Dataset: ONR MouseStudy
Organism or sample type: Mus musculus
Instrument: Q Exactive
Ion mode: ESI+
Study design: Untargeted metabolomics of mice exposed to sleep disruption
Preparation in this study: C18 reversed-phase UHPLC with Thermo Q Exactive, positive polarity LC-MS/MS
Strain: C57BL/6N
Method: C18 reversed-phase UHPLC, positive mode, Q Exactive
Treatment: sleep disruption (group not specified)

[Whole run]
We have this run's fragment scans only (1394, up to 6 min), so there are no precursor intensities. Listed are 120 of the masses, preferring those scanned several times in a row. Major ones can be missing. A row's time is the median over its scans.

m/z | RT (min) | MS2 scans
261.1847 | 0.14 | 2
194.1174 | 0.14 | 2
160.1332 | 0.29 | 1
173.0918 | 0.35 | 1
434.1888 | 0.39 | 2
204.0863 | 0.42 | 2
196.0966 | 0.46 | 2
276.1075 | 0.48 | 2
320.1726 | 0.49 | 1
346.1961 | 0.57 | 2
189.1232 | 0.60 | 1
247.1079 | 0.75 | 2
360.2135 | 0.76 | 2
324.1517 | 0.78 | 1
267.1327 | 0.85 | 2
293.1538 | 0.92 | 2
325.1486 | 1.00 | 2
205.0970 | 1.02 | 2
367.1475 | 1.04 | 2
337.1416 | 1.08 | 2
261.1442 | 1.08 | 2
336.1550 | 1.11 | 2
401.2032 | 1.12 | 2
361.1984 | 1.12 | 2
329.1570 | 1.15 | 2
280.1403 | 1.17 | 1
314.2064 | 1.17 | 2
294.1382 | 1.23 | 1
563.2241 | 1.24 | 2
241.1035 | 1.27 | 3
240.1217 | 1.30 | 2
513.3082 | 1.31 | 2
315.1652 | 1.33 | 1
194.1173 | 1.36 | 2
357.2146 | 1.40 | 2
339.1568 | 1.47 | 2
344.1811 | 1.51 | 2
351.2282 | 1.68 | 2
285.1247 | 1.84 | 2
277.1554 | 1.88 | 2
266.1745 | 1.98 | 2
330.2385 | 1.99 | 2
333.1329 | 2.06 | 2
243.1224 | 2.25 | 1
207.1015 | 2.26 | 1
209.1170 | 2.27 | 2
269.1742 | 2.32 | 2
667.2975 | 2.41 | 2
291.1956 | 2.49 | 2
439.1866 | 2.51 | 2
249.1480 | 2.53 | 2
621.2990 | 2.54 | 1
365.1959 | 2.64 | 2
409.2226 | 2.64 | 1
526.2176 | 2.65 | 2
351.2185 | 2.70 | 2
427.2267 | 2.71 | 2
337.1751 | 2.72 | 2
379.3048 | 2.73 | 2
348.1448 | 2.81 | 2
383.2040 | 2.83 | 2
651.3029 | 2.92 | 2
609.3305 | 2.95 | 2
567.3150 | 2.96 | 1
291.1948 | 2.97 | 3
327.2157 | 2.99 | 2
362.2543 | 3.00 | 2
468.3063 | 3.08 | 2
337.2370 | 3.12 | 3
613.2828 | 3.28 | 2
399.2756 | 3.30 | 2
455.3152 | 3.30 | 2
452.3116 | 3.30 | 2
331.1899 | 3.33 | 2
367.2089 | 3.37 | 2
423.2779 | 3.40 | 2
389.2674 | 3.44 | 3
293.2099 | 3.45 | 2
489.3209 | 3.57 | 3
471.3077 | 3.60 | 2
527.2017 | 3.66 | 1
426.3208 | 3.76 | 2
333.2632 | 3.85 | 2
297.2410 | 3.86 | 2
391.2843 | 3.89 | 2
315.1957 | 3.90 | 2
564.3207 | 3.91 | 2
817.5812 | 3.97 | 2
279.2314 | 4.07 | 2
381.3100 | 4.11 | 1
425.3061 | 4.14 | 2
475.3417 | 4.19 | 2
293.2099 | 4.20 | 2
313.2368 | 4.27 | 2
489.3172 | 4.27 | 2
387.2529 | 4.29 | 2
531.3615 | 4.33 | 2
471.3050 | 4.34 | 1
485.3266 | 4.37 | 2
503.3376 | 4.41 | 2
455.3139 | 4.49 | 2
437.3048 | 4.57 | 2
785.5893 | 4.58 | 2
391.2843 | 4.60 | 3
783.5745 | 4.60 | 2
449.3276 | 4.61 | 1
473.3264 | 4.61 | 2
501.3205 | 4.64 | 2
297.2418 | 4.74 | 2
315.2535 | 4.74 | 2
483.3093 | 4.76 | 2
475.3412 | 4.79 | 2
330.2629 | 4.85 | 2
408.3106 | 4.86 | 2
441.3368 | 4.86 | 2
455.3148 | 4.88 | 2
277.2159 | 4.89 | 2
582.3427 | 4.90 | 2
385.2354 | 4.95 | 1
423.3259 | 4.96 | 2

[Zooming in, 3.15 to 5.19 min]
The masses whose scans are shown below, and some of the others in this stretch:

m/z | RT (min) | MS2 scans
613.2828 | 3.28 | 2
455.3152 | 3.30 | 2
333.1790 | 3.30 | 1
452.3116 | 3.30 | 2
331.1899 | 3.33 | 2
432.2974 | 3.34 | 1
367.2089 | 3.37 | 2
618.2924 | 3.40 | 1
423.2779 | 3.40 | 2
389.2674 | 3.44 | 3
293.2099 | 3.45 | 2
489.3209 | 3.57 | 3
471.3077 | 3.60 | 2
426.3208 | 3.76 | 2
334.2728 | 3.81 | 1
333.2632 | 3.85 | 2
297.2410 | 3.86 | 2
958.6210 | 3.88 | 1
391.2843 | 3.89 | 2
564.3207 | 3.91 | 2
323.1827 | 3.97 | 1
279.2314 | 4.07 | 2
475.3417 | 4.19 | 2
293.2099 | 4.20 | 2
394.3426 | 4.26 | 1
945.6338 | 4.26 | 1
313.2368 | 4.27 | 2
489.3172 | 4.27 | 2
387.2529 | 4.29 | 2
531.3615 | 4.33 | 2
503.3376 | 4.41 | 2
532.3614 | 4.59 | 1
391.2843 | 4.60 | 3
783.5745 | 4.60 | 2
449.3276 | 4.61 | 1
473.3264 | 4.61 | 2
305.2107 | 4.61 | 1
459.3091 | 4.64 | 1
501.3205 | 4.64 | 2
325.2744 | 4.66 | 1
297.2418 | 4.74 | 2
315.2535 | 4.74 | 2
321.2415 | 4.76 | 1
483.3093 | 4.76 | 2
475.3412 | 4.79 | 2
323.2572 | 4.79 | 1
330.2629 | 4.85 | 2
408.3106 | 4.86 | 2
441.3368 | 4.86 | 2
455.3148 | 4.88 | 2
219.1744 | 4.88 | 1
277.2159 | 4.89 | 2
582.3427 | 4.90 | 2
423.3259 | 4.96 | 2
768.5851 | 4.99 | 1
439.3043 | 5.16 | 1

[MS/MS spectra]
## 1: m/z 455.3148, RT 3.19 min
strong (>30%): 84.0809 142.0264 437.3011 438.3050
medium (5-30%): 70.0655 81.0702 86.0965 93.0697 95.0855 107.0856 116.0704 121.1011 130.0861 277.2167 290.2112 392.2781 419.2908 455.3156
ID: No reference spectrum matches. Formula: undetermined. Fragments with one fitting formula: 116.0704 C5H10NO2+, 107.0856 C8H11+, 95.0855 C7H11+, 93.0697 C7H9+, 86.0965 C5H12N+, 84.0809 C5H10N+, 81.0702 C6H9+, 70.0655 C4H8N+.

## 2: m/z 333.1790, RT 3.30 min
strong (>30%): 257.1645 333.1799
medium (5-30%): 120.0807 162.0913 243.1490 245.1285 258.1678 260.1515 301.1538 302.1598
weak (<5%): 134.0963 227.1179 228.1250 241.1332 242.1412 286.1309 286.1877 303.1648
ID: C18H25N2O4+; most likely C18H24N2O4 as [M+H]+. No structure assigned.
Peak formulas, by exact mass:
120.0807 C8H10N+
162.0913 C10H12NO+
243.1490 C15H19N2O+ loss of C3H6O3
245.1285 C14H17N2O2+ loss of C4H8O2
257.1645 C16H21N2O+ loss of C2H4O3
301.1538 C17H21N2O3+ loss of CH4O
333.1799 C18H25N2O4+ precursor

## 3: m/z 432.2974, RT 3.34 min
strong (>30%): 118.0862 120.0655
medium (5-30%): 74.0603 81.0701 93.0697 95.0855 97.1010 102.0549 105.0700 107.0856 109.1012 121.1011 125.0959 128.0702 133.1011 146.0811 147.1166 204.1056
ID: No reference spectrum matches. Tentative formulas, best first: C22H42NO7+, score 0.31. Fragments with one fitting formula: 147.1166 C11H15+, 146.0811 C6H12NO3+, 120.0655 C4H10NO3+, 118.0862 C5H12NO2+, 109.1012 C8H13+, 107.0856 C8H11+, 105.0700 C8H9+, 102.0549 C4H8NO2+, 97.1010 C7H13+, 95.0855 C7H11+, 93.0697 C7H9+, 81.0701 C6H9+, 74.0603 C3H8NO+.

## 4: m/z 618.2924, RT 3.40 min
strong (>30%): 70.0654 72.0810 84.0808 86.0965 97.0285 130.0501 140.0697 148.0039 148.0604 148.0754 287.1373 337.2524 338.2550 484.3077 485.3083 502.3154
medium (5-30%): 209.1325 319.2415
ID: C29H48NO11S+; most likely C29H47NO11S as [M+H]+. No structure assigned. Likely class: Steroids and steroid derivatives.
Structure candidates for C29H47NO11S [M+H]+, most likely first:
CC(CCC(=O)NC(CCC(=O)O)C(=O)O)C1CCC2C3C(O)CC4CC(OS(=O)(=O)O)CCC4(C)C3CC(O)C12C (in silico) 9%
CC(CCC(=O)NC(CCC(=O)O)C(=O)O)C1CCC2C3C(OS(=O)(=O)O)CC4CC(O)CCC4(C)C3CC(O)C12C (in silico) 4%
something else 87%
Peak formulas, by exact mass:
70.0654 C4H8N+
72.0810 C4H10N+
84.0808 C5H10N+
86.0965 C5H12N+
97.0285 C5H5O2+
130.0501 C5H8NO3+
140.0697 C7H10NO2+
148.0604 C5H10NO4+
148.0754 C9H10NO+
209.1325 C16H17+
287.1373 C13H21NO6+•
319.2415 C24H31+
337.2524 C24H33O+
338.2550 C16H36NO6+
484.3077 C26H46NO5S+
485.3083 C26H45O8+
502.3154 C26H46O9+•

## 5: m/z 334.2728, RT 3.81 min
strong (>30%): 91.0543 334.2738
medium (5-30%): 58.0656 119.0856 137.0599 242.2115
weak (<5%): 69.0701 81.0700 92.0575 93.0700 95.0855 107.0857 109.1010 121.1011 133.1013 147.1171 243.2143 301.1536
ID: C21H36NO2+; most likely C21H36NO2 as [M]+. No structure assigned.
Structure candidates for C21H36NO2 [M]+, most likely first:
C[N+](C)(CCCCCCCCCCCC(=O)O)Cc1ccccc1 (in silico) 22%
something else 78%
Peak formulas, by exact mass:
58.0656 C3H8N+
69.0701 C5H9+
81.0700 C6H9+
91.0543 C7H7+
93.0700 C7H9+
95.0855 C7H11+
107.0857 C8H11+
109.1010 C8H13+
119.0856 C9H11+
137.0599 C8H9O2+
242.2115 C14H28NO2+ loss of C7H8
334.2738 C21H36NO2+ precursor

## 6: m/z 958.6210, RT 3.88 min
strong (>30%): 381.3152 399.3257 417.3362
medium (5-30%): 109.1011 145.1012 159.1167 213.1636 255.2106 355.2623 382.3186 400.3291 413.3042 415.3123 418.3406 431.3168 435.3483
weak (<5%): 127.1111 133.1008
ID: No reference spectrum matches. Formula: undetermined. Fragments with one fitting formula: 159.1167 C12H15+, 145.1012 C11H13+, 109.1011 C8H13+.

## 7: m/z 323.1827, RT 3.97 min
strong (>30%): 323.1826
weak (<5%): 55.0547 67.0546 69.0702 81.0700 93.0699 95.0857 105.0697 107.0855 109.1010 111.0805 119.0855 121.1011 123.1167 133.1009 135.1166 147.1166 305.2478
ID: C16H28NaO5+; most likely C16H28O5 as [M+Na]+. No structure assigned. This ion alone may not settle the call.
Peak formulas, by exact mass:
55.0547 C4H7+
67.0546 C5H7+
69.0702 C5H9+
81.0700 C6H9+
93.0699 C7H9+
95.0857 C7H11+
105.0697 C8H9+
107.0855 C8H11+
109.1010 C8H13+
111.0805 C7H11O+
119.0855 C9H11+
123.1167 C9H15+
135.1166 C10H15+
147.1166 C11H15+
323.1826 C16H28NaO5+ precursor

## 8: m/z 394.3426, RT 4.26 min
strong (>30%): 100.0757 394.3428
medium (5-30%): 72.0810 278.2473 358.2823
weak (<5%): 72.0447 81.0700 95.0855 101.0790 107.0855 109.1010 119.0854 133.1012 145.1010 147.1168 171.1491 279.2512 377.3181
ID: C23H44N3O2+; most likely C23H43N3O2 as [M+H]+. No structure assigned.
Structure candidates for C23H43N3O2 [M+H]+, most likely first:
CCCCCC=CCC=CCCCC(=O)NCCCCNCCCNC(C)=O (in silico) 15%
something else 85%
Peak formulas, by exact mass:
72.0810 C4H10N+
100.0757 C5H10NO+
278.2473 C18H32NO+
394.3428 C23H44N3O2+ precursor

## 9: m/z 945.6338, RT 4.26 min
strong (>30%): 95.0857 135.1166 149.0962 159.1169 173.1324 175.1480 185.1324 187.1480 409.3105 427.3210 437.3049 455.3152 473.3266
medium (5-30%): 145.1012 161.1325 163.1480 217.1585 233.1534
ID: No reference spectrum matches. Formula: undetermined. Fragments with one fitting formula: 173.1324 C13H17+, 163.1480 C12H19+, 161.1325 C12H17+, 159.1169 C12H15+, 149.0962 C10H13O+, 145.1012 C11H13+, 135.1166 C10H15+, 95.0857 C7H11+.

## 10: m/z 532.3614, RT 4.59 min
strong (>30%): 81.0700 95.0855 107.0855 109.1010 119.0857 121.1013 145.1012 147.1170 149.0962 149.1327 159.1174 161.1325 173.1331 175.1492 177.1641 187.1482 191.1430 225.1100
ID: Tentative composition C31H50NO6+. This ion alone may not settle the call.
Peak formulas, by exact mass:
81.0700 C6H9+
95.0855 C7H11+
107.0855 C8H11+
109.1010 C8H13+
119.0857 C9H11+
145.1012 C11H13+
147.1170 C11H15+
149.0962 C10H13O+
149.1327 C11H17+
159.1174 C12H15+
161.1325 C12H17+
173.1331 C13H17+
177.1641 C13H21+
187.1482 C14H19+
191.1430 C13H19O+

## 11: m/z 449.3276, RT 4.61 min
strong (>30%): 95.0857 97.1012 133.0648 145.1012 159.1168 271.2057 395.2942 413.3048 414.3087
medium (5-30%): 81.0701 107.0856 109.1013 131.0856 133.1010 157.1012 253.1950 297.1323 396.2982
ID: Tentative composition C27H45O5+. Likely class: Steroids and steroid derivatives.
Peak formulas, by exact mass:
81.0701 C6H9+
95.0857 C7H11+
97.1012 C7H13+
107.0856 C8H11+
109.1013 C8H13+
131.0856 C10H11+
133.0648 C9H9O+
145.1012 C11H13+
157.1012 C12H13+
159.1168 C12H15+
271.2057 C19H27O+
395.2942 C27H39O2+ loss of 3 H2O
413.3048 C27H41O3+ loss of 2 H2O

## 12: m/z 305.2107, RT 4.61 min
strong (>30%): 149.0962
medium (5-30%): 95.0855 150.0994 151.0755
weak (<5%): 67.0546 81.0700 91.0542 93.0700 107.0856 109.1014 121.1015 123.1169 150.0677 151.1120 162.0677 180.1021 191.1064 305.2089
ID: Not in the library, but it fragments like 5'-Carboxy-alpha-chromanol (Cc1c(C)c2c(c(C)c1O)CCC(C)(CCCC(C)C(=O)O)O2) offset by -15.9949 = -O. That gives C19H28O3 ([M+H]+). Suggests one oxygen fewer (a deoxy form). Treat the relationship as a lead only.
Peak formulas, by exact mass:
67.0546 C5H7+
81.0700 C6H9+
93.0700 C7H9+
95.0855 C7H11+
107.0856 C8H11+
109.1014 C8H13+
123.1169 C9H15+
149.0962 C10H13O+
151.1120 C10H15O+
305.2089 C19H29O3+ precursor

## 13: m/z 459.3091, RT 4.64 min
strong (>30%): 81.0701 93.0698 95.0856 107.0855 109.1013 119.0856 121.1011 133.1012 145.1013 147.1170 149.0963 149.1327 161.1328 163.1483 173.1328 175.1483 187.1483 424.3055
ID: C28H43O5+; most likely C28H42O5 as [M+H]+. No structure assigned.
Peak formulas, by exact mass:
81.0701 C6H9+
93.0698 C7H9+
95.0856 C7H11+
107.0855 C8H11+
109.1013 C8H13+
119.0856 C9H11+
145.1013 C11H13+
147.1170 C11H15+
149.0963 C10H13O+
149.1327 C11H17+
161.1328 C12H17+
163.1483 C12H19+
173.1328 C13H17+
175.1483 C13H19+
187.1483 C14H19+

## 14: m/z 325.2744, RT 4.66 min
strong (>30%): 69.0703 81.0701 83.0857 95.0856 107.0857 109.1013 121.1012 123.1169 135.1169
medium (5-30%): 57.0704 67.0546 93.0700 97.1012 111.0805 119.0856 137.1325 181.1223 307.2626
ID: The ion is C20H37O3+.
Peak formulas, by exact mass:
57.0704 C4H9+
67.0546 C5H7+
69.0703 C5H9+
81.0701 C6H9+
83.0857 C6H11+
93.0700 C7H9+
95.0856 C7H11+
97.1012 C7H13+
107.0857 C8H11+
109.1013 C8H13+
111.0805 C7H11O+
119.0856 C9H11+
123.1169 C9H15+
135.1169 C10H15+
137.1325 C10H17+
181.1223 C11H17O2+
307.2626 C20H35O2+ loss of H2O

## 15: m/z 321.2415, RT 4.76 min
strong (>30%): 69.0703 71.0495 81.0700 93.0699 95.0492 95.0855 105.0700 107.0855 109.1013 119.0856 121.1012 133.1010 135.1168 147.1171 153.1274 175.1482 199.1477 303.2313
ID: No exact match. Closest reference: FA 20:3 ([M+H-H2O]+ 289.2526), shifted by +31.9898 (+O2). Ion formula C20H33O3+. Treat the relationship as a lead only.
Peak formulas, by exact mass:
69.0703 C5H9+
81.0700 C6H9+
93.0699 C7H9+
95.0855 C7H11+
105.0700 C8H9+
107.0855 C8H11+
109.1013 C8H13+
119.0856 C9H11+
135.1168 C10H15+
147.1171 C11H15+
175.1482 C13H19+
303.2313 C20H31O2+ loss of H2O

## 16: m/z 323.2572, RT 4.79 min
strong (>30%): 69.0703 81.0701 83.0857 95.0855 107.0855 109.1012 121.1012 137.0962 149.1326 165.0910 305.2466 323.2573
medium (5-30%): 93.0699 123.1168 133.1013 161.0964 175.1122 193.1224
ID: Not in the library, but it fragments like FA 20:3 offset by +15.9949 = +O. Likely C20H34O3, observed as [M+H]+. Treat the relationship as a lead only.
Peak formulas, by exact mass:
69.0703 C5H9+
81.0701 C6H9+
83.0857 C6H11+
93.0699 C7H9+
95.0855 C7H11+
107.0855 C8H11+
109.1012 C8H13+
123.1168 C9H15+
137.0962 C9H13O+
149.1326 C11H17+
161.0964 C11H13O+
165.0910 C10H13O2+
175.1122 C12H15O+
193.1224 C12H17O2+
305.2466 C20H33O2+ loss of H2O
323.2573 C20H35O3+ precursor

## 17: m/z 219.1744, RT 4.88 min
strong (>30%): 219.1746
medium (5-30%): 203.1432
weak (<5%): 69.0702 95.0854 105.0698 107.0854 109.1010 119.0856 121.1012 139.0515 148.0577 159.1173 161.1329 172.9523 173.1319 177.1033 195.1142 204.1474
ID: C15H23O+; most likely C15H22O as [M+H]+. No structure assigned.
Structure candidates for C15H22O [M+H]+, most likely first:
3,5-Di-tert-butylbenzaldehyde, CC(C)(C)c1cc(C=O)cc(C(C)(C)C)c1 15%
something else 85%
Peak formulas, by exact mass:
95.0854 C7H11+
105.0698 C8H9+
107.0854 C8H11+
109.1010 C8H13+
119.0856 C9H11+
203.1432 C14H19O+ loss of CH4
219.1746 C15H23O+ precursor

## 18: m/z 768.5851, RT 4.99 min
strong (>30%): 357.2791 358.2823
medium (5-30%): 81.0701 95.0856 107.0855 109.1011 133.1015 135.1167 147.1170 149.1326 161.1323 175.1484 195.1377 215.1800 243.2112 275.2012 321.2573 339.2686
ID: [M+H]+ of C48H78O7; a weak lead is CC(CCC(=O)OC1CCC2(C)C(CCC3C2CC(O)C2(C)C(C(C)CCC(=O)O)CCC32)C1)C1CCC2C3CCC4CC(O)CCC4(C)C3CC(O)C12C or something close to it. Likely class: Steroids and steroid derivatives. What was isolated is the M+1 isotope of that ion.

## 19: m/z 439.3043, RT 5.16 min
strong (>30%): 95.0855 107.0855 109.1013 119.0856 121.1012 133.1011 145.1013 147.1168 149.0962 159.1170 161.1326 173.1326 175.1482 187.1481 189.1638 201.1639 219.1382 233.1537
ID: Tentative composition C25H43O6+.
Peak formulas, by exact mass:
95.0855 C7H11+
107.0855 C8H11+
109.1013 C8H13+
119.0856 C9H11+
145.1013 C11H13+
147.1168 C11H15+
149.0962 C10H13O+
159.1170 C12H15+
161.1326 C12H17+
173.1326 C13H17+
175.1482 C13H19+
187.1481 C14H19+
189.1638 C14H21+
201.1639 C15H21+
219.1382 C14H19O2+
233.1537 C15H21O2+

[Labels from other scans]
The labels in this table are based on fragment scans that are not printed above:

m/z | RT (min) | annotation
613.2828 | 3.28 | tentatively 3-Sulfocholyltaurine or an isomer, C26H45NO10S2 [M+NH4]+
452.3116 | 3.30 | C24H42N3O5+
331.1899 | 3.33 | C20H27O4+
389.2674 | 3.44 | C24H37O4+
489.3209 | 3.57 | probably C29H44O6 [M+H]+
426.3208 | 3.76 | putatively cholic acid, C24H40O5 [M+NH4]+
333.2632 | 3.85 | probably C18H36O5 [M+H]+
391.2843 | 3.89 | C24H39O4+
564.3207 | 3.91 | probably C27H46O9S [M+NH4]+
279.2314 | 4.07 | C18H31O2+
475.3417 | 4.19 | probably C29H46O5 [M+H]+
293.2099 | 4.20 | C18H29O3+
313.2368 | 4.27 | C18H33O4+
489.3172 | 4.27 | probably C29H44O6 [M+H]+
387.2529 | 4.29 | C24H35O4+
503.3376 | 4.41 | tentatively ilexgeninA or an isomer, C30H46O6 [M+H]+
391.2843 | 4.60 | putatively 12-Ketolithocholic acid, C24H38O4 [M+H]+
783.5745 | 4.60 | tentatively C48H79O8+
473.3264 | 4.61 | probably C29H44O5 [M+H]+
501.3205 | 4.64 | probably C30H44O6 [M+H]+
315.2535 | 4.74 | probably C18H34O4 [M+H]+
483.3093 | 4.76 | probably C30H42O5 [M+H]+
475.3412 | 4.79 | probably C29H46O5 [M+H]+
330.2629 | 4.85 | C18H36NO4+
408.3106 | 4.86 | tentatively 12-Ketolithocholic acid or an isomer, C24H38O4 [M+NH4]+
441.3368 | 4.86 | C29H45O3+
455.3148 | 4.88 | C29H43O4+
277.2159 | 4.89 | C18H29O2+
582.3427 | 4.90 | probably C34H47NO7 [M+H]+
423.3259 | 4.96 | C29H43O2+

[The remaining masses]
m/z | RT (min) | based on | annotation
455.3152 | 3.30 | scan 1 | unassigned
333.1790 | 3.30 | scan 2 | probably C18H24N2O4 [M+H]+
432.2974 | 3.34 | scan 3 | unassigned
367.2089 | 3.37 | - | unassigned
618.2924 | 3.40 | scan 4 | probably C29H47NO11S [M+H]+
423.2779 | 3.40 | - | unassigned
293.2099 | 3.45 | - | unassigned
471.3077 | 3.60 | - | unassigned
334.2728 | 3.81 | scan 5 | probably C21H36NO2 [M]+
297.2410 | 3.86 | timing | probably [M+H-2H2O]+ of the molecule that gives 333.2632 (C18H36O5)
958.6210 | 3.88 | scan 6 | unassigned
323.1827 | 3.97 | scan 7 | probably C16H28O5 [M+Na]+
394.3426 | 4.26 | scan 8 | probably C23H43N3O2 [M+H]+
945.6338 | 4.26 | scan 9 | unassigned
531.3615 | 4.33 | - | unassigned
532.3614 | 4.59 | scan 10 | tentatively C31H50NO6+
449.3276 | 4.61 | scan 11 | tentatively C27H45O5+
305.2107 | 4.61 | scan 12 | probably C19H28O3 [M+H]+
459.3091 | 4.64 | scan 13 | probably C28H42O5 [M+H]+
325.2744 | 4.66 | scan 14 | C20H37O3+
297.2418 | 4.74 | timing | probably [M+H-H2O]+ of the molecule that gives 315.2535 (C18H34O4)
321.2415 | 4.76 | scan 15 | C20H33O3+
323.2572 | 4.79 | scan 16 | probably C20H34O3 [M+H]+
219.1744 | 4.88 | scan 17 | probably C15H22O [M+H]+
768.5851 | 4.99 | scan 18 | perhaps an isotope peak of C48H79O7+
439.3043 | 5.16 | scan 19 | tentatively C25H43O6+

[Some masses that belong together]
- At 3.85 min, 2 masses probably come from one molecule, C18H36O5: 333.2632 [M+H]+ and 297.2410 [M+H-2H2O]+.
- At 4.74 min, 2 masses probably come from one molecule, C18H34O4: 315.2535 [M+H]+ and 297.2418 [M+H-H2O]+.